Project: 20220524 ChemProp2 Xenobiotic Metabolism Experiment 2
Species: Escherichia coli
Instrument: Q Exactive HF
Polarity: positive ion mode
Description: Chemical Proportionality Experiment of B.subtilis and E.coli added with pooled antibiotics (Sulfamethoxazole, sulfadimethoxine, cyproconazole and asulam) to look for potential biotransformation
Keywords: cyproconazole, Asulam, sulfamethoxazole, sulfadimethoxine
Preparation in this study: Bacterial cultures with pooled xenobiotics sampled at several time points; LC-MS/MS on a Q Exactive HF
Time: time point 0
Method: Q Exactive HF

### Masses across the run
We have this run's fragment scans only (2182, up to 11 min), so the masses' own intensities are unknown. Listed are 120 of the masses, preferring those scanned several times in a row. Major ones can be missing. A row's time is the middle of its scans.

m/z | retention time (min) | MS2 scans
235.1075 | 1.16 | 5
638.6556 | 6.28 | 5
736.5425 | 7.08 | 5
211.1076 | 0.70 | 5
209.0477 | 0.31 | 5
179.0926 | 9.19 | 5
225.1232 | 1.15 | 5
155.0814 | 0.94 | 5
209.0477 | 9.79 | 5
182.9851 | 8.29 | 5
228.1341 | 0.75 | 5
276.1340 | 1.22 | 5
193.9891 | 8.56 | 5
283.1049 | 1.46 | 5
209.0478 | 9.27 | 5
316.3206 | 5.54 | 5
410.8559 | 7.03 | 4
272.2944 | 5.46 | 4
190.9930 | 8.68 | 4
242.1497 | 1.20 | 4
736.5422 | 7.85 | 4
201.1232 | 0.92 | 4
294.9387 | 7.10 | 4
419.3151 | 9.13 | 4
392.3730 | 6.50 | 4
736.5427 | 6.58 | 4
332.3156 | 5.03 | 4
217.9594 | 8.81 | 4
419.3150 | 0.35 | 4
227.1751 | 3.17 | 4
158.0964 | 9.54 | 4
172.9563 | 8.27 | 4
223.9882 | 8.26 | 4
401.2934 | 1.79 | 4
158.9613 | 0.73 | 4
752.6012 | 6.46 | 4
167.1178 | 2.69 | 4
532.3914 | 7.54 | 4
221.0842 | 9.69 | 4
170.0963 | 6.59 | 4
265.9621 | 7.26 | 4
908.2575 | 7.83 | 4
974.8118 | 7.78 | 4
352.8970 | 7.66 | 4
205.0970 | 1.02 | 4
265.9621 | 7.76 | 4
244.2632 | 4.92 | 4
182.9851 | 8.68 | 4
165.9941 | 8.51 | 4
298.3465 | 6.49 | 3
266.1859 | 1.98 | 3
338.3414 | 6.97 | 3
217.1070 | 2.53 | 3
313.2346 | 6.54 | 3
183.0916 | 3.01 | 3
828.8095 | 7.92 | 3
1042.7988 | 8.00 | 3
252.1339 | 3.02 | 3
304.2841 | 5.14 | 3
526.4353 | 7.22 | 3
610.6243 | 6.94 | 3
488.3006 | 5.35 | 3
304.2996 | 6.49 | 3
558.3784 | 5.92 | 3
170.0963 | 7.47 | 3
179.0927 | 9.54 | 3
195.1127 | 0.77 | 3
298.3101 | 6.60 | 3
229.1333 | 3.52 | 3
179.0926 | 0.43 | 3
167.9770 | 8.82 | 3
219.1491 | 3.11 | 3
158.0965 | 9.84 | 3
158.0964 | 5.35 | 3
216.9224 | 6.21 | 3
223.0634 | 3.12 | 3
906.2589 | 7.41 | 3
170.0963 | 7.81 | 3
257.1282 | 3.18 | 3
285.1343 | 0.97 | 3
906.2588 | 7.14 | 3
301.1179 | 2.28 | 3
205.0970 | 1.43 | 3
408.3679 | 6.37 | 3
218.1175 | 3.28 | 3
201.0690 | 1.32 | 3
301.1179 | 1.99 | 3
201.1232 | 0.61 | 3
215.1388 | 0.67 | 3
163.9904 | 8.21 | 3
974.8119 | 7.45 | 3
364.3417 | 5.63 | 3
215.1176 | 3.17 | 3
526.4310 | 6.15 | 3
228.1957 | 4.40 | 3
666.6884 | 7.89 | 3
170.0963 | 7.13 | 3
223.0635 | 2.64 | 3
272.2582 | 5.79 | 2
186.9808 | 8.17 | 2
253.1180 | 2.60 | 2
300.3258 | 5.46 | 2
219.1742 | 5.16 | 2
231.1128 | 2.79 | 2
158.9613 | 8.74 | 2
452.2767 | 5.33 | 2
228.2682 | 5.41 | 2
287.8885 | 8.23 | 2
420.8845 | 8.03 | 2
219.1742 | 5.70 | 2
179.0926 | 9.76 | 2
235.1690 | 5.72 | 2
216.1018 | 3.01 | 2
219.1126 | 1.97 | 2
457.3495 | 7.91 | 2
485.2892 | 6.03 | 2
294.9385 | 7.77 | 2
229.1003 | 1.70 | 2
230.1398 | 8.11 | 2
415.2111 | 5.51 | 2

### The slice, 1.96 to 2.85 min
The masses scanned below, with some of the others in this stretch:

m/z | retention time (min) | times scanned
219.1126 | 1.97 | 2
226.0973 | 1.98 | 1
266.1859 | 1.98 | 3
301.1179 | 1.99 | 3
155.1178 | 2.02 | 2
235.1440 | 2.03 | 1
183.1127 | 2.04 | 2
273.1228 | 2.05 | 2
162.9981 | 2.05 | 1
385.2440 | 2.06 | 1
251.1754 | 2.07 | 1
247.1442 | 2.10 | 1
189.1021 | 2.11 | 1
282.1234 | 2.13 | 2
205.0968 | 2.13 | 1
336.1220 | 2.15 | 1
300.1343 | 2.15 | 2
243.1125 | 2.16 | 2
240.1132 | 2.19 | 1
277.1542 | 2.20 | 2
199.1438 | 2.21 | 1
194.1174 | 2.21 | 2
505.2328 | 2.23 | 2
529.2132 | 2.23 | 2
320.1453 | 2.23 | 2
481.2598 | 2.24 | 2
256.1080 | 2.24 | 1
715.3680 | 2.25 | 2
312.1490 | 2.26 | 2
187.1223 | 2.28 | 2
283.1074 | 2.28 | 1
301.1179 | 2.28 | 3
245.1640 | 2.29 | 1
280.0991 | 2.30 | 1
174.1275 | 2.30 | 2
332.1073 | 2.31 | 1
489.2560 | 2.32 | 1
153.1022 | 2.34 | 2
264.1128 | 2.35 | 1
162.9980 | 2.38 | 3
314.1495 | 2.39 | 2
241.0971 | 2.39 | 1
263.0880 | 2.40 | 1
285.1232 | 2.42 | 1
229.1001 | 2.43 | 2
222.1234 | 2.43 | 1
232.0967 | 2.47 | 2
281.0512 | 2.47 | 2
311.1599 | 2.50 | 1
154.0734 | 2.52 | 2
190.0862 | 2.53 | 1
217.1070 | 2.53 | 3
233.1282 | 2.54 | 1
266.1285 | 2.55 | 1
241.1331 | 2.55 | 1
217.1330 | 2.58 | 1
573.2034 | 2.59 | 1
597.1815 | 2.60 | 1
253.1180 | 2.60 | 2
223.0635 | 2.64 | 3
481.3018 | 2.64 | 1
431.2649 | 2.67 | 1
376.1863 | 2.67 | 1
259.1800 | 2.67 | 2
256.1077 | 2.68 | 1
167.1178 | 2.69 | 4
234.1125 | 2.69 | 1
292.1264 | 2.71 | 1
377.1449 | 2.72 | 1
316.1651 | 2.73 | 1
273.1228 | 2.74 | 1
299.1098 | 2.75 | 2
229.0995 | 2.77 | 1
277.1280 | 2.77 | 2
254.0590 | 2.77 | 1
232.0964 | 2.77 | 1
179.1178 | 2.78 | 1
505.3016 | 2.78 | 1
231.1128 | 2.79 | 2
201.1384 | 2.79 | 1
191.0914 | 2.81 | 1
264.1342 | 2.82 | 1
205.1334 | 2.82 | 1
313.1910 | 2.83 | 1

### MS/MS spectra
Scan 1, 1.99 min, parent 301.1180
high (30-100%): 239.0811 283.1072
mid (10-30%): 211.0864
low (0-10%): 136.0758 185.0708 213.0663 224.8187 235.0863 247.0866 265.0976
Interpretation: [M+H]+ of C16H16N2O4; best candidate, uncertain: 3,4,5-trihydroxy-1-(9H-pyrido[3,4-b]indol-1-yl)pentan-1-one, O=C(CC(O)C(O)CO)c1nccc2c1[nH]c1ccccc12. (p = 0.64). Likely class: Harmala alkaloids.
Structure candidates for C16H16N2O4 [M+H]+, most likely first:
64% 3,4,5-trihydroxy-1-(9H-pyrido[3,4-b]indol-1-yl)pentan-1-one, O=C(CC(O)C(O)CO)c1nccc2c1[nH]c1ccccc12
3% 3,4,5-trihydroxy-2-(9H-pyrido[3,4-b]indol-1-yl)pentanal, O=CC(c1nccc2c1[nH]c1ccccc12)C(O)C(O)CO
33% other

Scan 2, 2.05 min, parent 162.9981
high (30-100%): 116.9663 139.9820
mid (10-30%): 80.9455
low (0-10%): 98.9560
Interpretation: Likely inorganic or metal-containing ion. (p = 0.80)

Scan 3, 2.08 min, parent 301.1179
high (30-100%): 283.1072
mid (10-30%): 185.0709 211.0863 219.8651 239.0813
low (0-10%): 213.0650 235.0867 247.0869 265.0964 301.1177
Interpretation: [M+H]+ of C16H16N2O4; best candidate, uncertain: 3,4,5-trihydroxy-1-(9H-pyrido[3,4-b]indol-1-yl)pentan-1-one, O=C(CC(O)C(O)CO)c1nccc2c1[nH]c1ccccc12. (p = 0.64). Likely class: Harmala alkaloids.
Structure candidates for C16H16N2O4 [M+H]+, most likely first:
64% 3,4,5-trihydroxy-1-(9H-pyrido[3,4-b]indol-1-yl)pentan-1-one, O=C(CC(O)C(O)CO)c1nccc2c1[nH]c1ccccc12
3% 3,4,5-trihydroxy-2-(9H-pyrido[3,4-b]indol-1-yl)pentanal, O=CC(c1nccc2c1[nH]c1ccccc12)C(O)C(O)CO
33% other

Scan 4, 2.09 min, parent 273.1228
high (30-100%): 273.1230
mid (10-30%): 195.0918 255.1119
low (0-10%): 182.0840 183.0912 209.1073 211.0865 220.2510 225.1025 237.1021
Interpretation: C15H17N2O3+; most likely C15H16N2O3 as [M+H]+. No structure assigned. (p = 0.99).
Structure candidates for C15H16N2O3 [M+H]+, most likely first:
19% OCC(O)C(O)Cc1nccc2c1[nH]c1ccccc12 (in silico)
4% 4-(9H-Pyrido[3,4-b]indol-1-yl)-1,2,4-butanetriol, OCC(O)CC(O)c1nccc2c1[nH]c1ccccc12
77% other

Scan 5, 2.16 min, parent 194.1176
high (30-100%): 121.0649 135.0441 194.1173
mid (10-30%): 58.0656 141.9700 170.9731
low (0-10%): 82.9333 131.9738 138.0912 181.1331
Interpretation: C11H16NO2+; most likely C11H15NO2 as [M+H]+. No structure assigned. A better scan would help confirm this. (p = 0.80).
Structure candidates for C11H15NO2 [M+H]+, most likely first:
13% 2-hydroxy-N-(2-phenylethyl)propanamide, CC(O)C(=O)NCCc1ccccc1
87% other

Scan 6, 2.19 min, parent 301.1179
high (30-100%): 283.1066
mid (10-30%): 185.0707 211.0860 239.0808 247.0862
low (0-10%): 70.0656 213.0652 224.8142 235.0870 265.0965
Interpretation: The ion is C16H17N2O4+.

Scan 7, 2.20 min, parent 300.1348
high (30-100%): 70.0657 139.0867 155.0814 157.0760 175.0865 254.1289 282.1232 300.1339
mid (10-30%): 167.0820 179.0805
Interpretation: Tentatively O=C1C2CC3(O)c4ccccc4NC3N2C(=O)C2CCCN12 or a related isomer (C16H17N3O3, [M+H]+). (p = 0.53) Likely class: Indoles and derivatives.

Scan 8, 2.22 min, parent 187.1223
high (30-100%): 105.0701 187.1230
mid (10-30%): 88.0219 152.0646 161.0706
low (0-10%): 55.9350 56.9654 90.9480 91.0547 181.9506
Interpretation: Tentative composition C12H15N2+. A better scan would help confirm this.

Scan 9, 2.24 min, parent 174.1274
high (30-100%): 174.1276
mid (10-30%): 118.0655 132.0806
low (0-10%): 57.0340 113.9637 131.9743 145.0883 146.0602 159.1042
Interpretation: [M+H]+ of C12H15N, probably 2,2,4-Trimethyl-1,2-dihydroquinoline, CC1=CC(C)(C)Nc2ccccc21. (p = 0.75).
Structure candidates for C12H15N [M+H]+, most likely first:
75% 2,2,4-Trimethyl-1,2-dihydroquinoline, CC1=CC(C)(C)Nc2ccccc21
25% other

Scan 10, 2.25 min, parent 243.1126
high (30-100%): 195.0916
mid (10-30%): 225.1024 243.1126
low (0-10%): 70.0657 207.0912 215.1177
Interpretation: [M+H]+ of C14H14N2O2; best candidate, uncertain: Fusarindole C, OCCC(O)c1nccc2c1[nH]c1ccccc12. (p = 0.68).
Structure candidates for C14H14N2O2 [M+H]+, most likely first:
68% Fusarindole C, OCCC(O)c1nccc2c1[nH]c1ccccc12
32% other

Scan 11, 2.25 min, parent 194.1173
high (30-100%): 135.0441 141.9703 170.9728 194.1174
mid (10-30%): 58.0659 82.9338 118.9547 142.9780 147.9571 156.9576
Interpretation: The ion is C11H16NO2+. A better scan would help confirm this. Much of the strong signal is not assigned to this ion.

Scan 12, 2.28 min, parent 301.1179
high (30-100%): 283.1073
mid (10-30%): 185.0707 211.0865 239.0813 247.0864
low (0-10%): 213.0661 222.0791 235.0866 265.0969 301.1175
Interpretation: [M+H]+ of C16H16N2O4; best candidate, uncertain: 3,4,5-trihydroxy-1-(9H-pyrido[3,4-b]indol-1-yl)pentan-1-one, O=C(CC(O)C(O)CO)c1nccc2c1[nH]c1ccccc12. (p = 0.64). Likely class: Harmala alkaloids.
Structure candidates for C16H16N2O4 [M+H]+, most likely first:
64% 3,4,5-trihydroxy-1-(9H-pyrido[3,4-b]indol-1-yl)pentan-1-one, O=C(CC(O)C(O)CO)c1nccc2c1[nH]c1ccccc12
3% 3,4,5-trihydroxy-2-(9H-pyrido[3,4-b]indol-1-yl)pentanal, O=CC(c1nccc2c1[nH]c1ccccc12)C(O)C(O)CO
33% other

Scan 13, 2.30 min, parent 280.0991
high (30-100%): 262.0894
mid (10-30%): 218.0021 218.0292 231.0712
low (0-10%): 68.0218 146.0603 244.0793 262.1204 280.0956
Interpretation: Tentative composition C14H18NO3S+. (p = 0.61)

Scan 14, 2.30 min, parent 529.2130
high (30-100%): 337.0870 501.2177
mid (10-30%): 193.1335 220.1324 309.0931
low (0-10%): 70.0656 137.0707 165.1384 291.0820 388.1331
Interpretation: Fragments with one fitting formula: 165.1384 C10H17N2+, 137.0707 C7H9N2O+, 70.0656 C4H8N+.

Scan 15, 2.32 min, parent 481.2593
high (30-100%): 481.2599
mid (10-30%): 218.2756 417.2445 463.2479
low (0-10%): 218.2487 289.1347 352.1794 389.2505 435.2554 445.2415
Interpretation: Precursor loses CH2O2 to 435.2554, CH2O2 + H2O to 417.2445.

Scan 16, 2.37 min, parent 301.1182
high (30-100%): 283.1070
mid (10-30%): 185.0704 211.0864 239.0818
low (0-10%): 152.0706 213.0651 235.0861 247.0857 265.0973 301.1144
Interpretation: [M+H]+ of C16H16N2O4; best candidate, uncertain: 3,4,5-trihydroxy-1-(9H-pyrido[3,4-b]indol-1-yl)pentan-1-one, O=C(CC(O)C(O)CO)c1nccc2c1[nH]c1ccccc12. (p = 0.64). Likely class: Harmala alkaloids.
Structure candidates for C16H16N2O4 [M+H]+, most likely first:
64% 3,4,5-trihydroxy-1-(9H-pyrido[3,4-b]indol-1-yl)pentan-1-one, O=C(CC(O)C(O)CO)c1nccc2c1[nH]c1ccccc12
3% 3,4,5-trihydroxy-2-(9H-pyrido[3,4-b]indol-1-yl)pentanal, O=CC(c1nccc2c1[nH]c1ccccc12)C(O)C(O)CO
33% other

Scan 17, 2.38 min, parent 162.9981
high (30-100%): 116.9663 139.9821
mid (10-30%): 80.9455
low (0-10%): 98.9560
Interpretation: Likely inorganic or metal-containing ion. (p = 0.80)

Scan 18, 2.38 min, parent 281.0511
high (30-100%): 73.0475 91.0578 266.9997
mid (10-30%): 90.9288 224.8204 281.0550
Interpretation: Likely siloxane background ion. A better scan would help confirm this. (p = 0.93)

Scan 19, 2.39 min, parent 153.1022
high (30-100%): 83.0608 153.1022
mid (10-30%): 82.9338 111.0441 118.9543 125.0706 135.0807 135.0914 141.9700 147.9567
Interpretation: Tentative composition C8H13N2O+.

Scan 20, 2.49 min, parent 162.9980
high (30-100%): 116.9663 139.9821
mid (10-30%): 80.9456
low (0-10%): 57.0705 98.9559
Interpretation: Likely inorganic or metal-containing ion. (p = 0.80)

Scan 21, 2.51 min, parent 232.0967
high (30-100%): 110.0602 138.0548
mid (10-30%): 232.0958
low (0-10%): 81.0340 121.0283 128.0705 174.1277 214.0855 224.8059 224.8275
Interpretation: C13H14NO3+; most likely C13H13NO3 as [M+H]+. No structure assigned. (p = 0.76).
Structure candidates for C13H13NO3 [M+H]+, most likely first:
13% C#CCCC(=O)NCC(=O)Oc1ccccc1 (in silico)
12% O=C1NCCC=C1CC(=O)c1ccc(O)cc1
75% other

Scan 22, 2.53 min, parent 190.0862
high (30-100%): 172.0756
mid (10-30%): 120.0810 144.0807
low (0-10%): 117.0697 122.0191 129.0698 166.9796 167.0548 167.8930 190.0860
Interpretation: C11H12NO2+; most likely C11H11NO2 as [M+H]+. No structure assigned. (p = 0.86)

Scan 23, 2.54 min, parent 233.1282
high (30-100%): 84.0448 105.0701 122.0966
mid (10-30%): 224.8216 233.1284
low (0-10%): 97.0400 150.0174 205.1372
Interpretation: [M+H]+ of C13H16N2O2, probably 5-oxo-N-(2-phenylethyl)pyrrolidine-2-carboxamide, O=C1CCC(C(=O)NCCc2ccccc2)N1. (p = 0.75).
Structure candidates for C13H16N2O2 [M+H]+, most likely first:
75% 5-oxo-N-(2-phenylethyl)pyrrolidine-2-carboxamide, O=C1CCC(C(=O)NCCc2ccccc2)N1
25% other

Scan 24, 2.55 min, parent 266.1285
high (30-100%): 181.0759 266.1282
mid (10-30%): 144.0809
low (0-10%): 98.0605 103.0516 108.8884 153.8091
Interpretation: The ion is C16H16N3O+. (p = 0.99)

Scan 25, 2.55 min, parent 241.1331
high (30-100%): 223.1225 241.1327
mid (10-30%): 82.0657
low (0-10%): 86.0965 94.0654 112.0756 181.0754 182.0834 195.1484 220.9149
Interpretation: C15H17N2O+; most likely C15H16N2O as [M+H]+. No structure assigned. (p = 0.83).
Structure candidates for C15H16N2O [M+H]+, most likely first:
22% 4-(9H-pyrido[3,4-b]indol-1-yl)butan-1-ol, OCCCCc1nccc2c1[nH]c1ccccc12
3% CC(O)CCc1nccc2c1[nH]c1ccccc12 (in silico)
3% 2-methyl-3-(9H-pyrido[3,4-b]indol-1-yl)propan-1-ol, CC(CO)Cc1nccc2c1[nH]c1ccccc12
72% other

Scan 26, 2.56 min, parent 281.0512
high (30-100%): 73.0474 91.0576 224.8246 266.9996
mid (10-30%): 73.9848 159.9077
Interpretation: Likely siloxane background ion. (p = 0.95)

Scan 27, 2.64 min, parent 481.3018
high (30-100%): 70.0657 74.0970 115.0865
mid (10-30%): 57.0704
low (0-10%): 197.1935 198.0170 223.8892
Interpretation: Fragments with one fitting formula: 115.0865 C5H11N2O+, 74.0970 C4H12N+, 57.0704 C4H9+.

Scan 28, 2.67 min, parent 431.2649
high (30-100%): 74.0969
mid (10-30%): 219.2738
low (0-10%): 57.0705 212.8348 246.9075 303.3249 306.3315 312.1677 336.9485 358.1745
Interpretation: Formula candidates: C23H35N4O4+ 0.08. Fragments with one fitting formula: 74.0969 C4H12N+.

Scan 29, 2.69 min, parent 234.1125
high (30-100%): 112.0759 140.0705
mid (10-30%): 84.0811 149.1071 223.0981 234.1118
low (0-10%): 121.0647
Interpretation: C13H16NO3+; most likely C13H15NO3 as [M+H]+. No structure assigned. (p = 0.72).
Structure candidates for C13H15NO3 [M+H]+, most likely first:
17% 1-(2-phenoxyethyl)piperidine-2,6-dione, O=C1CCCC(=O)N1CCOc1ccccc1
83% other

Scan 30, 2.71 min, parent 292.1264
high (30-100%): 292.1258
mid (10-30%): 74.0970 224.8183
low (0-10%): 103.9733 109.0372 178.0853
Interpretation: Tentative composition C12H19N3NaO4+. A better scan would help confirm this.

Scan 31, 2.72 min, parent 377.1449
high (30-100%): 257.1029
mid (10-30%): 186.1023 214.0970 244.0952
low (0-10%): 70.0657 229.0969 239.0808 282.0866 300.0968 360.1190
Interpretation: [M+H]+ of C17H20N4O6, probably Riboflavin, Cc1cc2nc3c(=O)[nH]c(=O)nc-3n(CC(O)C(O)C(O)CO)c2cc1C. (p = 0.81). Likely class: Pteridines and derivatives.
Structure candidates for C17H20N4O6 [M+H]+, most likely first:
81% Riboflavin, Cc1cc2nc3c(=O)[nH]c(=O)nc-3n(CC(O)C(O)C(O)CO)c2cc1C
19% other

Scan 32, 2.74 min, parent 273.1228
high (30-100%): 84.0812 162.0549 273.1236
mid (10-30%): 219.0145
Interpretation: C15H17N2O3+; most likely C15H16N2O3 as [M+H]+. No structure assigned. (p = 0.81)

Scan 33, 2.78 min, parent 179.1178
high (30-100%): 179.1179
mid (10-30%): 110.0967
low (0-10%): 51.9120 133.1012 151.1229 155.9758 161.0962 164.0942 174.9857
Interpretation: Tentative composition C10H15N2O+.

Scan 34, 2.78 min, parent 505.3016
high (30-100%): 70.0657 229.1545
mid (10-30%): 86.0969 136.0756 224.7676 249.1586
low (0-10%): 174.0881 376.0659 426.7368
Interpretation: Tentatively CCC(C)C(NC(=O)C1CCCN1C(=O)C(NC(=O)C(N)Cc1ccc(O)cc1)C(C)CC)C(=O)O or a related isomer (C26H40N4O6, [M+H]+). (p = 0.53)

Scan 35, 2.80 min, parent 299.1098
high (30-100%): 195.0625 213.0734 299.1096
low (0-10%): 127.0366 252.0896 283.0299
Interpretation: [M+Na]+ of C12H20O7, probably 3R-[3R-(3R-Hydroxybutyryloxy)-butyryloxy)buteric acid, CC(O)CC(=O)OC(C)CC(=O)OC(C)CC(=O)O. (p = 0.71).
Structure candidates for C12H20O7 [M+Na]+, most likely first:
71% 3R-[3R-(3R-Hydroxybutyryloxy)-butyryloxy)buteric acid, CC(O)CC(=O)OC(C)CC(=O)OC(C)CC(=O)O
29% other

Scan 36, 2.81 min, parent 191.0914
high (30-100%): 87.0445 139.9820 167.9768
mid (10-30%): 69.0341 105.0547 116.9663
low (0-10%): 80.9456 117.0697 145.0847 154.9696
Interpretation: C8H15O5+; most likely C8H14O5 as [M+H]+. No structure assigned. (p = 0.88).
Structure candidates for C8H14O5 [M+H]+, most likely first:
19% CC(O)CC(=O)OC(C)CC(=O)O
81% other

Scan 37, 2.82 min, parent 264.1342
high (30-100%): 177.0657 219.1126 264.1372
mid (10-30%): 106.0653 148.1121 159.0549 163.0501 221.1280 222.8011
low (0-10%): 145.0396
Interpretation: Tentative composition C13H18N3O3+. (p = 0.76)

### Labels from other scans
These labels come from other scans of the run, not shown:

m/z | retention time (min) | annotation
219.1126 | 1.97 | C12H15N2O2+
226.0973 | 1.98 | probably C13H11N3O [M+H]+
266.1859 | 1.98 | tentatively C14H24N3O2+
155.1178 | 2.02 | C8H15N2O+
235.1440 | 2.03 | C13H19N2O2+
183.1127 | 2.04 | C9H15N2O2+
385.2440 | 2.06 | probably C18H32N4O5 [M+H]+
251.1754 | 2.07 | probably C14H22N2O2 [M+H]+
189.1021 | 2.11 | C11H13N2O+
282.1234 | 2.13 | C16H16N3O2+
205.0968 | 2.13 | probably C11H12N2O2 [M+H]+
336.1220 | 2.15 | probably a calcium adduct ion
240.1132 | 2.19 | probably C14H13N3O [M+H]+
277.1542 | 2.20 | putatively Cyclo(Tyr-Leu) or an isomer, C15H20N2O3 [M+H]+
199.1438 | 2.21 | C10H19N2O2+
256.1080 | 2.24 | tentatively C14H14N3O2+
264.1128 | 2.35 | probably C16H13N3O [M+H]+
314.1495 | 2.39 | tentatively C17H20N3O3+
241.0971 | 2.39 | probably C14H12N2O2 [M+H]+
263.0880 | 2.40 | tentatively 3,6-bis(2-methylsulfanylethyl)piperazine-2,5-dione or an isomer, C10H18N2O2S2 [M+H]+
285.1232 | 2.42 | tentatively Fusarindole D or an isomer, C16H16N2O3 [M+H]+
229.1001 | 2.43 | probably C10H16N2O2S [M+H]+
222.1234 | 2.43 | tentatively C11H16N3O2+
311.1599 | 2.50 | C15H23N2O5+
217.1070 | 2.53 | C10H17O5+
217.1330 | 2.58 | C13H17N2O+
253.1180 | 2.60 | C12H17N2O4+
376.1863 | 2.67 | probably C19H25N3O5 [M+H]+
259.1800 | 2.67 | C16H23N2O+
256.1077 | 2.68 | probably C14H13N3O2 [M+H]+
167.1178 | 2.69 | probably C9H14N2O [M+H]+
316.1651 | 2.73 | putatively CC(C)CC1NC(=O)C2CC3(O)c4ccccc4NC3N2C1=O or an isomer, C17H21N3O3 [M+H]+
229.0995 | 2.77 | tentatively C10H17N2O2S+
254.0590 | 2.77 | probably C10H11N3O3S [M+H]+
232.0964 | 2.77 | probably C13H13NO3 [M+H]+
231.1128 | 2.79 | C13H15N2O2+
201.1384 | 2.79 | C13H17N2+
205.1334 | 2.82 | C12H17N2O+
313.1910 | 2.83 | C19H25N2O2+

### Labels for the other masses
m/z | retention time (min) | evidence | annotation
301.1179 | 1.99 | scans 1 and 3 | tentatively 3,4,5-trihydroxy-1-(9H-pyrido[3,4-b]indol-1-yl)pentan-1-one, C16H16N2O4 [M+H]+
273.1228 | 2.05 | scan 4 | probably C15H16N2O3 [M+H]+
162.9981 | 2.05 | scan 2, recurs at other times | probably an inorganic or metal-containing ion (perhaps background, or a peak's tail)
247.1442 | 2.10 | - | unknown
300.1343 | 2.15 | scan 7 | tentatively O=C1C2CC3(O)c4ccccc4NC3N2C(=O)C2CCCN12 or an isomer, C16H17N3O3 [M+H]+
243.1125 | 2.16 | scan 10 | tentatively Fusarindole C, C14H14N2O2 [M+H]+
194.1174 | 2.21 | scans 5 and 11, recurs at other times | probably C11H15NO2 [M+H]+ (perhaps background, or a peak's tail)
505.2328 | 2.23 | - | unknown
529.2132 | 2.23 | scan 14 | unknown
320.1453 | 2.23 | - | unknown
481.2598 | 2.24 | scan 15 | unknown
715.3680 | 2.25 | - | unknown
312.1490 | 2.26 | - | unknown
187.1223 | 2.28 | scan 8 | tentatively C12H15N2+
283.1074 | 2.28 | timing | probably [M+H-H2O]+ of the molecule that gives 301.1179 (C16H16N2O4)
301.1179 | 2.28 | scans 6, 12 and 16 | tentatively 3,4,5-trihydroxy-1-(9H-pyrido[3,4-b]indol-1-yl)pentan-1-one, C16H16N2O4 [M+H]+
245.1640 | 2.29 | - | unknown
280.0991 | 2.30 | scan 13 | tentatively C14H18NO3S+
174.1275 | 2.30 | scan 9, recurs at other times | likely 2,2,4-Trimethyl-1,2-dihydroquinoline, C12H15N [M+H]+, usually a lab contaminant (perhaps background, or a peak's tail)
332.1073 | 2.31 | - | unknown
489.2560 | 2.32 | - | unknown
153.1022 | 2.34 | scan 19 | tentatively C8H13N2O+
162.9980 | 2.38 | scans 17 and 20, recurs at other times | probably an inorganic or metal-containing ion (perhaps background, or a peak's tail)
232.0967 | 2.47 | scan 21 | probably C13H13NO3 [M+H]+
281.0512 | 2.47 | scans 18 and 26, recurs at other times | probably a siloxane background ion (perhaps background, or a peak's tail)
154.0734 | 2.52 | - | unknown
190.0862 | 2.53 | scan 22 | probably C11H11NO2 [M+H]+
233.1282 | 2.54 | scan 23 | likely 5-oxo-N-(2-phenylethyl)pyrrolidine-2-carboxamide, C13H16N2O2 [M+H]+
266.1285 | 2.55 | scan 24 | C16H16N3O+
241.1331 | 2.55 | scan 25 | probably C15H16N2O [M+H]+
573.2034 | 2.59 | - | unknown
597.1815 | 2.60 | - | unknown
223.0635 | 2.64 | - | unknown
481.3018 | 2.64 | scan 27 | unknown
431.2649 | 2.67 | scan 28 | unknown
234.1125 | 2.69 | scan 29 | probably C13H15NO3 [M+H]+
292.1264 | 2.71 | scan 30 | tentatively C12H19N3NaO4+
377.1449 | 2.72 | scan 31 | likely Riboflavin, C17H20N4O6 [M+H]+
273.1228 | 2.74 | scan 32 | probably C15H16N2O3 [M+H]+
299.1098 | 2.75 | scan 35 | likely 3R-[3R-(3R-Hydroxybutyryloxy)-butyryloxy)buteric acid, C12H20O7 [M+Na]+
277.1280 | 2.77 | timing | probably [M+H]+ of the molecule that gives 299.1098 (C12H20O7)
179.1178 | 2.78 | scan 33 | tentatively C10H15N2O+
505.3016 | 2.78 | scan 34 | tentatively CCC(C)C(NC(=O)C1CCCN1C(=O)C(NC(=O)C(N)Cc1ccc(O)cc1)C(C)CC)C(=O)O or an isomer, C26H40N4O6 [M+H]+
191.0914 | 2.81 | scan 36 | probably C8H14O5 [M+H]+
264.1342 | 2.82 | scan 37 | tentatively C13H18N3O3+

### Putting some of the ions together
- At 2.28 min, 2 masses probably come from one molecule, tentatively 3,4,5-trihydroxy-1-(9H-pyrido[3,4-b]indol-1-yl)pentan-1-one (C16H16N2O4): 301.1179 [M+H]+ and 283.1074 [M+H-H2O]+.
- At 2.75 min, 2 masses probably come from one molecule, likely 3R-[3R-(3R-Hydroxybutyryloxy)-butyryloxy)buteric acid (C12H20O7): 299.1098 [M+Na]+ and 277.1280 [M+H]+.